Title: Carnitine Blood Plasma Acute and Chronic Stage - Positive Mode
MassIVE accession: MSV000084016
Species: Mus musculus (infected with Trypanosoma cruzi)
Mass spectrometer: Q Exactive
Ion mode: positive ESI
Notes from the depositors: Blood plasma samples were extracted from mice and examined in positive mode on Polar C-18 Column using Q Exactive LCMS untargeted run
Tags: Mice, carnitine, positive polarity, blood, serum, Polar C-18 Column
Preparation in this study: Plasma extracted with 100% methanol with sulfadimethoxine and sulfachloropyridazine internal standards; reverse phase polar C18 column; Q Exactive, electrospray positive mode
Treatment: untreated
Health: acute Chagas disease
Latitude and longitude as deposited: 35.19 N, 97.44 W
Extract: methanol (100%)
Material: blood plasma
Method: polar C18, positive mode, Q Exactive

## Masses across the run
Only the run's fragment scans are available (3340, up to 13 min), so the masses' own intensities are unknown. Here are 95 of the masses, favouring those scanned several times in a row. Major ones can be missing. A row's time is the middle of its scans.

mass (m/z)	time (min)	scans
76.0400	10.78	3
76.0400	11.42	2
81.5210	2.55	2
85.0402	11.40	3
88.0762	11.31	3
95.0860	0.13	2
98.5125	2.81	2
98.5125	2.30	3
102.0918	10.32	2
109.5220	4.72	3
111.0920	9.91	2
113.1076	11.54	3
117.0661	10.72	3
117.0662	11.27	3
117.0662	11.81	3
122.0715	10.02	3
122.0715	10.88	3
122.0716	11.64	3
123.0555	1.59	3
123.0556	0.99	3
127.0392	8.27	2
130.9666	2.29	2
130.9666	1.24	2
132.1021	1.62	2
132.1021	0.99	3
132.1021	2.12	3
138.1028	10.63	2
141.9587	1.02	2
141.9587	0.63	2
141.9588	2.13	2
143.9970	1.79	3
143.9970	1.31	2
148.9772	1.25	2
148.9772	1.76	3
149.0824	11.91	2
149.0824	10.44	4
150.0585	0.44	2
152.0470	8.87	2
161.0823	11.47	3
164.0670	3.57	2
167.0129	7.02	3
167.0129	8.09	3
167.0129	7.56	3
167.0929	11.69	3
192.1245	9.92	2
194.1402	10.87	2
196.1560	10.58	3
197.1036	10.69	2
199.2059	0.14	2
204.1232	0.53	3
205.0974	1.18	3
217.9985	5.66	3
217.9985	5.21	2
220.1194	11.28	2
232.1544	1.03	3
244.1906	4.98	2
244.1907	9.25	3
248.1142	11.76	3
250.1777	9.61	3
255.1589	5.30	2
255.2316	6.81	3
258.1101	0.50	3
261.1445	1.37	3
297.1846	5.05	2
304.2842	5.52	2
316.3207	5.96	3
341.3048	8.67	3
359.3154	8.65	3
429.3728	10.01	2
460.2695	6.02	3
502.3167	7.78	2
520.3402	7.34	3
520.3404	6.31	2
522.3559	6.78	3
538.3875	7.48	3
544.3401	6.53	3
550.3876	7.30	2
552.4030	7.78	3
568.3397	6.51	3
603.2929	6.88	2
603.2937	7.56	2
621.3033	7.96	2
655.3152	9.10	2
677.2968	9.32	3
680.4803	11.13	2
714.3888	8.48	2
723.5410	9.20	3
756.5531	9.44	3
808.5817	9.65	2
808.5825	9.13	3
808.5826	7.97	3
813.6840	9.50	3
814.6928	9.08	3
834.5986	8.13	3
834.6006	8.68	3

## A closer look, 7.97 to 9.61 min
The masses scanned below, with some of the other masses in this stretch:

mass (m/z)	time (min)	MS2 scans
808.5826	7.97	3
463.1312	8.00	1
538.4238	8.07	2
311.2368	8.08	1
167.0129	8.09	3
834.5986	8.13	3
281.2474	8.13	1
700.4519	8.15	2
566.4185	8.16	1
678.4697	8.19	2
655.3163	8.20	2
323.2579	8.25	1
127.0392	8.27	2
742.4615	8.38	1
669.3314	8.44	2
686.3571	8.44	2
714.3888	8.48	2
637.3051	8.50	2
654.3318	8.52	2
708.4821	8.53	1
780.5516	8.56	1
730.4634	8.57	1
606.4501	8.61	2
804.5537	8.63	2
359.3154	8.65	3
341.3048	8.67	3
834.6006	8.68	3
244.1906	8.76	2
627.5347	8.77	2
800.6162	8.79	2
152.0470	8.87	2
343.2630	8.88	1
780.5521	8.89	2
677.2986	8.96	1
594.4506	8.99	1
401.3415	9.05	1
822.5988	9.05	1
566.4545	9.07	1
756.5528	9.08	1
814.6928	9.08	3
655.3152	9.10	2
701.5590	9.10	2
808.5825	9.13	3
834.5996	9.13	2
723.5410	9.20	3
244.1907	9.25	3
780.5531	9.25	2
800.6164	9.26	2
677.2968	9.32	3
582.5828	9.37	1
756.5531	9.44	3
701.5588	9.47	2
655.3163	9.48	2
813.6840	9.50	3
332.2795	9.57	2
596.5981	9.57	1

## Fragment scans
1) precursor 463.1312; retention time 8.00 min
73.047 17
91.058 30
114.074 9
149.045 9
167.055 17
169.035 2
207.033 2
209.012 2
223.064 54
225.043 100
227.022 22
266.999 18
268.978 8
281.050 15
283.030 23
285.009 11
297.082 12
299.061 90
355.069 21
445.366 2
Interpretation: Level 2: C23H25F3N2O5S | [M+H-2H2O]+ | CC1CN(c2ccc(OC(F)(F)F)cc2)CC(C)N1S(=O)(=O)c1cccc2c1CC(C(=O)O)C2.
Fragment ions:
m/z 355.069 C19H10F3N2O2+
m/z 299.061 C16H13NO3S+•
m/z 283.030 C15H9NO3S+•
m/z 91.058 C4H11S+

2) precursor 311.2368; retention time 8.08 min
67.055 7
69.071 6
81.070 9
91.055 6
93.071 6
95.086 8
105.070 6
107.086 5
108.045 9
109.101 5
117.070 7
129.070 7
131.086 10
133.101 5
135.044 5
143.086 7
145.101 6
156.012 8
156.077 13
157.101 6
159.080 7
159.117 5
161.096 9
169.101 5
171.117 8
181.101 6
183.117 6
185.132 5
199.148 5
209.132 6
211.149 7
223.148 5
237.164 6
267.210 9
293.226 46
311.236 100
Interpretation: Composition C22H31O+; not identified further. (p = 1.00).
Fragment ions:
m/z 311.236 C22H31O+ (precursor)
m/z 293.226 C22H29+
m/z 237.164 C18H21+
m/z 211.149 C16H19+
m/z 209.132 C16H17+
m/z 199.148 C15H19+
m/z 185.132 C14H17+
m/z 183.117 C14H15+
m/z 181.101 C14H13+
m/z 171.117 C13H15+
m/z 169.101 C13H13+
m/z 161.096 C11H13O+
m/z 159.117 C12H15+
m/z 159.080 C11H11O+
m/z 157.101 C12H13+
m/z 145.101 C11H13+
m/z 143.086 C11H11+
m/z 133.101 C10H13+
m/z 131.086 C10H11+
m/z 129.070 C10H9+
m/z 117.070 C9H9+
m/z 109.101 C8H13+
m/z 107.086 C8H11+
m/z 105.070 C8H9+
m/z 95.086 C7H11+
m/z 93.071 C7H9+
m/z 91.055 C7H7+
m/z 81.070 C6H9+
m/z 69.071 C5H9+
m/z 67.055 C5H7+

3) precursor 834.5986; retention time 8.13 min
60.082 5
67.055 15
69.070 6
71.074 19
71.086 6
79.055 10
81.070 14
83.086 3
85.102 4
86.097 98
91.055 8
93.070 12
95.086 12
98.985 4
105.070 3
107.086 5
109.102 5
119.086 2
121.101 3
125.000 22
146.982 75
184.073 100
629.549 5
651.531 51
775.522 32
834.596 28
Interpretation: Composition C46H86NNaO8P+; not identified further. (p = 0.90).
Fragment ions:
m/z 834.596 C46H86NNaO8P+ (precursor)
m/z 629.549 C39H74NaO4+
m/z 146.982 C2H5NaO4P+
m/z 109.102 C8H13+
m/z 107.086 C8H11+
m/z 95.086 C7H11+
m/z 93.070 C7H9+
m/z 91.055 C7H7+
m/z 86.097 C5H12N+
m/z 81.070 C6H9+
m/z 79.055 C6H7+
m/z 71.086 C5H11+
m/z 69.070 C5H9+
m/z 67.055 C5H7+
m/z 60.082 C3H10N+

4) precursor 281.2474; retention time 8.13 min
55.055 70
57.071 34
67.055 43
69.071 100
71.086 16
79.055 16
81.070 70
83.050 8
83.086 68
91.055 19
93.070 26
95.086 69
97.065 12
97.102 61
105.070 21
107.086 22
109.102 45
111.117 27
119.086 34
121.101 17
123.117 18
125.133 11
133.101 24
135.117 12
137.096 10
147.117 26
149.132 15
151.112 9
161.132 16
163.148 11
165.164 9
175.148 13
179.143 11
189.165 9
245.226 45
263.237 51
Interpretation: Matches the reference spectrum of FA 18:2: C18H32O2, ion [M+H]+.
Fragment ions:
m/z 263.237 C18H31O+
m/z 245.226 C18H29+
m/z 179.143 C12H19O+
m/z 163.148 C12H19+
m/z 151.112 C10H15O+
m/z 149.132 C11H17+
m/z 147.117 C11H15+
m/z 135.117 C10H15+
m/z 133.101 C10H13+
m/z 123.117 C9H15+
m/z 121.101 C9H13+
m/z 119.086 C9H11+
m/z 111.117 C8H15+
m/z 109.102 C8H13+
m/z 107.086 C8H11+
m/z 105.070 C8H9+
m/z 97.102 C7H13+
m/z 97.065 C6H9O+
m/z 95.086 C7H11+
m/z 93.070 C7H9+
m/z 91.055 C7H7+
m/z 83.086 C6H11+
m/z 83.050 C5H7O+
m/z 81.070 C6H9+
m/z 79.055 C6H7+
m/z 71.086 C5H11+
m/z 69.071 C5H9+
m/z 67.055 C5H7+
m/z 57.071 C4H9+
m/z 55.055 C4H7+

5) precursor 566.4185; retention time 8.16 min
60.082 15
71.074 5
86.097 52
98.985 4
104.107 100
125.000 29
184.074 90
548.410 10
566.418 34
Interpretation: Fragments are those of a lysophosphatidylcholine. Mass fits LPC 21:0, C29H60NO7P, as [M+H]+.
Fragment ions:
m/z 566.418 C29H61NO7P+ (precursor)
m/z 548.410 C29H59NO6P+
m/z 184.074 C5H15NO4P+
m/z 125.000 C2H6O4P+
m/z 104.107 C5H14NO+
m/z 86.097 C5H12N+
m/z 60.082 C3H10N+

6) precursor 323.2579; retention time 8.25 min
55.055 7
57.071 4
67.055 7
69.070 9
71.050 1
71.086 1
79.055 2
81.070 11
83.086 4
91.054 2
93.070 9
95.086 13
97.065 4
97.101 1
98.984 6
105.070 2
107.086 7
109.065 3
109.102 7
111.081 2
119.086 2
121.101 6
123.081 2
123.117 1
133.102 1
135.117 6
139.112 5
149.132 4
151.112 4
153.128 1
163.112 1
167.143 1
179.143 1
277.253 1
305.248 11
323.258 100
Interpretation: Composition C20H35O3+; not identified further. (p = 1.00). Likely class: Hydroxy acids and derivatives.
Fragment ions:
m/z 323.258 C20H35O3+ (precursor)
m/z 305.248 C20H33O2+
m/z 277.253 C19H33O+
m/z 179.143 C12H19O+
m/z 167.143 C11H19O+
m/z 163.112 C11H15O+
m/z 153.128 C10H17O+
m/z 151.112 C10H15O+
m/z 149.132 C11H17+
m/z 139.112 C9H15O+
m/z 135.117 C10H15+
m/z 133.102 C10H13+
m/z 123.117 C9H15+
m/z 123.081 C8H11O+
m/z 121.101 C9H13+
m/z 119.086 C9H11+
m/z 111.081 C7H11O+
m/z 109.102 C8H13+
m/z 109.065 C7H9O+
m/z 107.086 C8H11+
m/z 105.070 C8H9+
m/z 97.101 C7H13+
m/z 97.065 C6H9O+
m/z 95.086 C7H11+
m/z 93.070 C7H9+
m/z 91.054 C7H7+
m/z 83.086 C6H11+
m/z 81.070 C6H9+
m/z 79.055 C6H7+
m/z 71.086 C5H11+
m/z 71.050 C4H7O+
m/z 69.070 C5H9+
m/z 67.055 C5H7+
m/z 57.071 C4H9+
m/z 55.055 C4H7+

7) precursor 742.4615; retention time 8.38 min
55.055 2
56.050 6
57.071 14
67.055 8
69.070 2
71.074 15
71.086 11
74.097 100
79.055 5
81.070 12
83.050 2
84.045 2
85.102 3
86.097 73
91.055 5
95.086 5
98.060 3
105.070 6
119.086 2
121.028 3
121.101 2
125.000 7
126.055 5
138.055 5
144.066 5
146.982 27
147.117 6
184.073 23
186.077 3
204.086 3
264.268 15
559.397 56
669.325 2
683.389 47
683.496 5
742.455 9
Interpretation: Precursor loses C3H9N to 683.389. By mass alone: 147.117 C11H15+, 144.066 C6H10NO3+, 105.070 C8H9+, 95.086 C7H11+, 86.097 C5H12N+, 81.070 C6H9+, 74.097 C4H12N+, 71.086 C5H11+, 67.055 C5H7+, 57.071 C4H9+, 56.050 C3H6N+. Formula: undetermined. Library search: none.

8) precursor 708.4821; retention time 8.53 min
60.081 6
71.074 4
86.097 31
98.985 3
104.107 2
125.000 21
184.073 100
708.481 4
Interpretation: Composition C36H71NO10P+; not identified further. (p = 0.97). Likely class: Glycerophospholipids.
Fragment ions:
m/z 708.481 C36H71NO10P+ (precursor)
m/z 184.073 C5H15NO4P+
m/z 125.000 C2H6O4P+
m/z 86.097 C5H12N+
m/z 60.081 C3H10N+

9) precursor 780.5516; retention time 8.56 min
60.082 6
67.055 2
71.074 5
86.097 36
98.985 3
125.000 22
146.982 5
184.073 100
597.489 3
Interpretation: Composition C44H79NO8P+; not identified further. (p = 1.00). Likely class: Glycerophospholipids.
Fragment ions:
m/z 184.073 C5H15NO4P+
m/z 125.000 C2H6O4P+
m/z 86.097 C5H12N+
m/z 60.082 C3H10N+

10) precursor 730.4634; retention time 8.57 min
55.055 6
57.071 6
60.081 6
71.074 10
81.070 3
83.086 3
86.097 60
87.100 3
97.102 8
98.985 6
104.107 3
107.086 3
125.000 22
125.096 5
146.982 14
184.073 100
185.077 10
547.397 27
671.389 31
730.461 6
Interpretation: Composition C36H70NNaO10P+; not identified further. This ion alone may not settle the call. (p = 0.95).
Fragment ions:
m/z 730.461 C36H70NNaO10P+ (precursor)
m/z 671.389 C33H61NaO10P+
m/z 547.397 C31H56NaO6+
m/z 146.982 C2H5NaO4P+
m/z 125.096 C8H13O+
m/z 97.102 C7H13+
m/z 86.097 C5H12N+
m/z 60.081 C3H10N+
m/z 57.071 C4H9+
m/z 55.055 C4H7+

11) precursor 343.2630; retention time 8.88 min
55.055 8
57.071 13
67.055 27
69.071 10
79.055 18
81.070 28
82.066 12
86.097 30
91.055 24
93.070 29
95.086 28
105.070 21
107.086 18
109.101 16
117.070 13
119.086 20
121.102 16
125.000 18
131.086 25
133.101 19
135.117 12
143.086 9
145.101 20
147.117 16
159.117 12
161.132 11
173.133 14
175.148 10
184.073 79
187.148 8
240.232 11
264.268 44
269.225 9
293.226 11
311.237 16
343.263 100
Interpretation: Precursor loses CH4O to 311.237. By mass alone: 173.133 C13H17+, 161.132 C12H17+, 159.117 C12H15+, 147.117 C11H15+, 145.101 C11H13+, 143.086 C11H11+, 135.117 C10H15+, 133.101 C10H13+, 131.086 C10H11+, 121.102 C9H13+, 119.086 C9H11+, 117.070 C9H9+, 109.101 C8H13+, 107.086 C8H11+, 105.070 C8H9+, 95.086 C7H11+, 93.070 C7H9+, 91.055 C7H7+, 86.097 C5H12N+, 82.066 C5H8N+, 81.070 C6H9+, 79.055 C6H7+, 69.071 C5H9+, 67.055 C5H7+, 57.071 C4H9+, 55.055 C4H7+. Formula: undetermined. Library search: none.

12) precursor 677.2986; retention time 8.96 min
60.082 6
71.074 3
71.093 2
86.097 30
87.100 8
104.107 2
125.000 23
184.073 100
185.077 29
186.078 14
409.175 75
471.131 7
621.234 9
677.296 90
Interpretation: By mass alone: 86.097 C5H12N+, 60.082 C3H10N+. Formula: undetermined. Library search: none.

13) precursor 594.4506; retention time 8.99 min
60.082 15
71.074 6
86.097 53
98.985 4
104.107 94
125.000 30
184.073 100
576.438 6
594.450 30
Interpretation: Level 3: LPC 23:0 | C31H64NO7P | [M+H]+.
Fragment ions:
m/z 594.450 C31H65NO7P+ (precursor)
m/z 576.438 C31H63NO6P+
m/z 184.073 C5H15NO4P+
m/z 125.000 C2H6O4P+
m/z 104.107 C5H14NO+
m/z 86.097 C5H12N+
m/z 60.082 C3H10N+

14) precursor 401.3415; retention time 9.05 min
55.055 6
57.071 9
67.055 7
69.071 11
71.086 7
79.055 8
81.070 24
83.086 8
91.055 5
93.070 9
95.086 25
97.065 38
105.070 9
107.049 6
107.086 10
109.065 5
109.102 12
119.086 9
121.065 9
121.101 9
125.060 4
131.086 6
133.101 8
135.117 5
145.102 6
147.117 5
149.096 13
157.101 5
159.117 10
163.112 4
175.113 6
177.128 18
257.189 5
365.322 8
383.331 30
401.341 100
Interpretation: Composition C27H45O2+; not identified further. (p = 1.00). Likely class: Steroids and steroid derivatives.
Fragment ions:
m/z 401.341 C27H45O2+ (precursor)
m/z 383.331 C27H43O+
m/z 365.322 C27H41+
m/z 177.128 C12H17O+
m/z 175.113 C12H15O+
m/z 163.112 C11H15O+
m/z 159.117 C12H15+
m/z 157.101 C12H13+
m/z 149.096 C10H13O+
m/z 147.117 C11H15+
m/z 145.102 C11H13+
m/z 135.117 C10H15+
m/z 133.101 C10H13+
m/z 131.086 C10H11+
m/z 125.060 C7H9O2+
m/z 121.101 C9H13+
m/z 121.065 C8H9O+
m/z 119.086 C9H11+
m/z 109.102 C8H13+
m/z 109.065 C7H9O+
m/z 107.086 C8H11+
m/z 107.049 C7H7O+
m/z 105.070 C8H9+
m/z 97.065 C6H9O+
m/z 95.086 C7H11+
m/z 93.070 C7H9+
m/z 91.055 C7H7+
m/z 83.086 C6H11+
m/z 81.070 C6H9+
m/z 79.055 C6H7+
m/z 71.086 C5H11+
m/z 69.071 C5H9+
m/z 67.055 C5H7+
m/z 57.071 C4H9+
m/z 55.055 C4H7+

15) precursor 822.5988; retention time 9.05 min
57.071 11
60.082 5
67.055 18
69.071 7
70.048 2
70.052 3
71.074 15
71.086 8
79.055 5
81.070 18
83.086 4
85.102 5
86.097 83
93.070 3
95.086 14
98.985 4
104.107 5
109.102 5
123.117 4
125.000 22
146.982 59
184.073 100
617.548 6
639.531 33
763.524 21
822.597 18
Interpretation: Composition C45H86NNaO8P+; not identified further. (p = 0.96). Likely class: Glycerophospholipids. This ion alone may not settle the call.
Fragment ions:
m/z 822.597 C45H86NNaO8P+ (precursor)
m/z 763.524 C42H77NaO8P+
m/z 617.548 C38H74NaO4+
m/z 146.982 C2H5NaO4P+
m/z 109.102 C8H13+
m/z 104.107 C5H14NO+
m/z 95.086 C7H11+
m/z 86.097 C5H12N+
m/z 85.102 C6H13+
m/z 83.086 C6H11+
m/z 81.070 C6H9+
m/z 79.055 C6H7+
m/z 71.086 C5H11+
m/z 69.071 C5H9+
m/z 67.055 C5H7+
m/z 60.082 C3H10N+
m/z 57.071 C4H9+

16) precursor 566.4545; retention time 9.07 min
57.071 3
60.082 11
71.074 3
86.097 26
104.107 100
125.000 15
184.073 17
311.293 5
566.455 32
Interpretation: Ion C30H65NO6P+, likely [M+H]+ of C30H64NO6P; structure open. (p = 0.94).
Fragment ions:
m/z 566.455 C30H65NO6P+ (precursor)
m/z 184.073 C5H15NO4P+
m/z 125.000 C2H6O4P+
m/z 104.107 C5H14NO+
m/z 86.097 C5H12N+
m/z 60.082 C3H10N+

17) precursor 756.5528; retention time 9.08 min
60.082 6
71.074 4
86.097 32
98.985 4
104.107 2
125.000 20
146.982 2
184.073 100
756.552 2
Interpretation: Lipid PC 34:3 (C42H78NO8P, [M+H]+); chains and positions are not fixed. (p = 0.99).
Fragment ions:
m/z 756.552 C42H79NO8P+ (precursor)
m/z 184.073 C5H15NO4P+
m/z 125.000 C2H6O4P+
m/z 86.097 C5H12N+
m/z 60.082 C3H10N+

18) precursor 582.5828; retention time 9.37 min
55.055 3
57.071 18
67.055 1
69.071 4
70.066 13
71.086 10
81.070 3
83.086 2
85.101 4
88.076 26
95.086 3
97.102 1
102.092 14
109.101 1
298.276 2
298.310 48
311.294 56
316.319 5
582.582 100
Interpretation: Composition C37H76NO3+; not identified further. (p = 0.98).
Fragment ions:
m/z 582.582 C37H76NO3+ (precursor)
m/z 311.294 C20H39O2+
m/z 298.310 C19H40NO+
m/z 95.086 C7H11+
m/z 85.101 C6H13+
m/z 81.070 C6H9+
m/z 71.086 C5H11+
m/z 69.071 C5H9+
m/z 57.071 C4H9+
m/z 55.055 C4H7+

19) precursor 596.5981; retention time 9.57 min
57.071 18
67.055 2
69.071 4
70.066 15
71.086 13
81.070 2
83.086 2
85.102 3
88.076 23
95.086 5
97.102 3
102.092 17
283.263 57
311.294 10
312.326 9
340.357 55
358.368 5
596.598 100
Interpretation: Composition C38H78NO3+; not identified further. (p = 1.00).
Fragment ions:
m/z 596.598 C38H78NO3+ (precursor)
m/z 358.368 C22H48NO2+
m/z 340.357 C22H46NO+
m/z 312.326 C20H42NO+
m/z 311.294 C20H39O2+
m/z 283.263 C18H35O2+
m/z 97.102 C7H13+
m/z 95.086 C7H11+
m/z 85.102 C6H13+
m/z 71.086 C5H11+
m/z 69.071 C5H9+
m/z 57.071 C4H9+

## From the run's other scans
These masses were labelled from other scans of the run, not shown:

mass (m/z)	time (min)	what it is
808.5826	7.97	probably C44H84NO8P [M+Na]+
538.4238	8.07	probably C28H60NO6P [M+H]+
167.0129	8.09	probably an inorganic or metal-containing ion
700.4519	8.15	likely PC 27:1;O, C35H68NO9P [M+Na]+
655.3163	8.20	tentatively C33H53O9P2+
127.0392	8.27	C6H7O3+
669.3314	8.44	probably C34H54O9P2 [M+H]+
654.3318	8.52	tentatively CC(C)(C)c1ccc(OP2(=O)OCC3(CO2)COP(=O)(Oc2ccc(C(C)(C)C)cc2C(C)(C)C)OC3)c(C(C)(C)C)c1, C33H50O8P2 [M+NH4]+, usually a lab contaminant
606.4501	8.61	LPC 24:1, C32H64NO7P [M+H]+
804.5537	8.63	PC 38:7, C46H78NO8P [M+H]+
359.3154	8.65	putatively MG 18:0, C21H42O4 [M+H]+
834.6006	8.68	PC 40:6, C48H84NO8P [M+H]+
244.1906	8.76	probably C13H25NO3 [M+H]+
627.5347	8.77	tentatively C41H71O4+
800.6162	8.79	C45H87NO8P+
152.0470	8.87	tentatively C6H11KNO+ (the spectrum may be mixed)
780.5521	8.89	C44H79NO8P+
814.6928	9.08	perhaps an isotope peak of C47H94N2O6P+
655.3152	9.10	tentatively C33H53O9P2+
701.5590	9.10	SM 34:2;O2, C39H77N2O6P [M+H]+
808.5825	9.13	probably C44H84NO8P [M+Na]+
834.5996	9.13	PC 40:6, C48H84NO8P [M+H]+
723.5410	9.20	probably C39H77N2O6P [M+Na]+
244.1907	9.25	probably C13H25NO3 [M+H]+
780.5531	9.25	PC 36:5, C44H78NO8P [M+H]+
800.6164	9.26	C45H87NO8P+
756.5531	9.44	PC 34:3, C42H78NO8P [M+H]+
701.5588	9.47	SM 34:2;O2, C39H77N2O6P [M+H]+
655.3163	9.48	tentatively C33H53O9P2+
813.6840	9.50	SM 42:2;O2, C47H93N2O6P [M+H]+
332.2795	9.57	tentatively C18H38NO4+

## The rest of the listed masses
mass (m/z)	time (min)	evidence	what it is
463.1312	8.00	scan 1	putatively CC1CN(c2ccc(OC(F)(F)F)cc2)CC(C)N1S(=O)(=O)c1cccc2c1CC(C(=O)O)C2, C23H25F3N2O5S [M+H-2H2O]+
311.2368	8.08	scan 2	C22H31O+
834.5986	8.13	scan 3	C46H86NNaO8P+
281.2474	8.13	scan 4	putatively FA 18:2, C18H32O2 [M+H]+
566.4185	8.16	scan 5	LPC 21:0, C29H60NO7P [M+H]+
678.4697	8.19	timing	probably [M+H]+ of the molecule that gives 700.4519 (likely PC 27:1;O)
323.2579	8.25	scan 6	C20H35O3+
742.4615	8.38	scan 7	unlabelled
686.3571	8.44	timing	probably [M+NH4]+ of the molecule that gives 669.3314 (C34H54O9P2)
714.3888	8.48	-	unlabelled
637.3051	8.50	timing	probably [M+H]+ of the molecule that gives 654.3318 (C33H50O8P2), usually a lab contaminant
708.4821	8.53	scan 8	C36H71NO10P+
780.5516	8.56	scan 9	C44H79NO8P+
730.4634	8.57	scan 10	probably C36H70NNaO10P+
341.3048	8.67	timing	probably [M+H-H2O]+ of the molecule that gives 359.3154 (putatively MG 18:0)
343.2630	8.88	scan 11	unlabelled
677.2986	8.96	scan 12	unlabelled
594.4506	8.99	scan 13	LPC 23:0, C31H64NO7P [M+H]+
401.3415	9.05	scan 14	C27H45O2+
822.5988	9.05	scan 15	probably C45H86NNaO8P+
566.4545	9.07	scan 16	probably C30H64NO6P [M+H]+
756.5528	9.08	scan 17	PC 34:3, C42H78NO8P [M+H]+
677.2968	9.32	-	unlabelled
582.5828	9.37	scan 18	C37H76NO3+
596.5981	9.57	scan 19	C38H78NO3+

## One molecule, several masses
- At 8.15 min, 2 masses probably come from one molecule, likely PC 27:1;O (C35H68NO9P): 700.4519 [M+Na]+ and 678.4697 [M+H]+.
- At 8.44 min, 2 masses probably come from one molecule, C34H54O9P2: 669.3314 [M+H]+ and 686.3571 [M+NH4]+.
- At 8.52 min, 2 masses probably come from one molecule, tentatively CC(C)(C)c1ccc(OP2(=O)OCC3(CO2)COP(=O)(Oc2ccc(C(C)(C)C)cc2C(C)(C)C)OC3)c(C(C)(C)C)c1 (C33H50O8P2), usually a lab contaminant: 654.3318 [M+NH4]+ and 637.3051 [M+H]+.
- At 8.65 min, 2 masses probably come from one molecule, putatively MG 18:0 (C21H42O4): 359.3154 [M+H]+ and 341.3048 [M+H-H2O]+.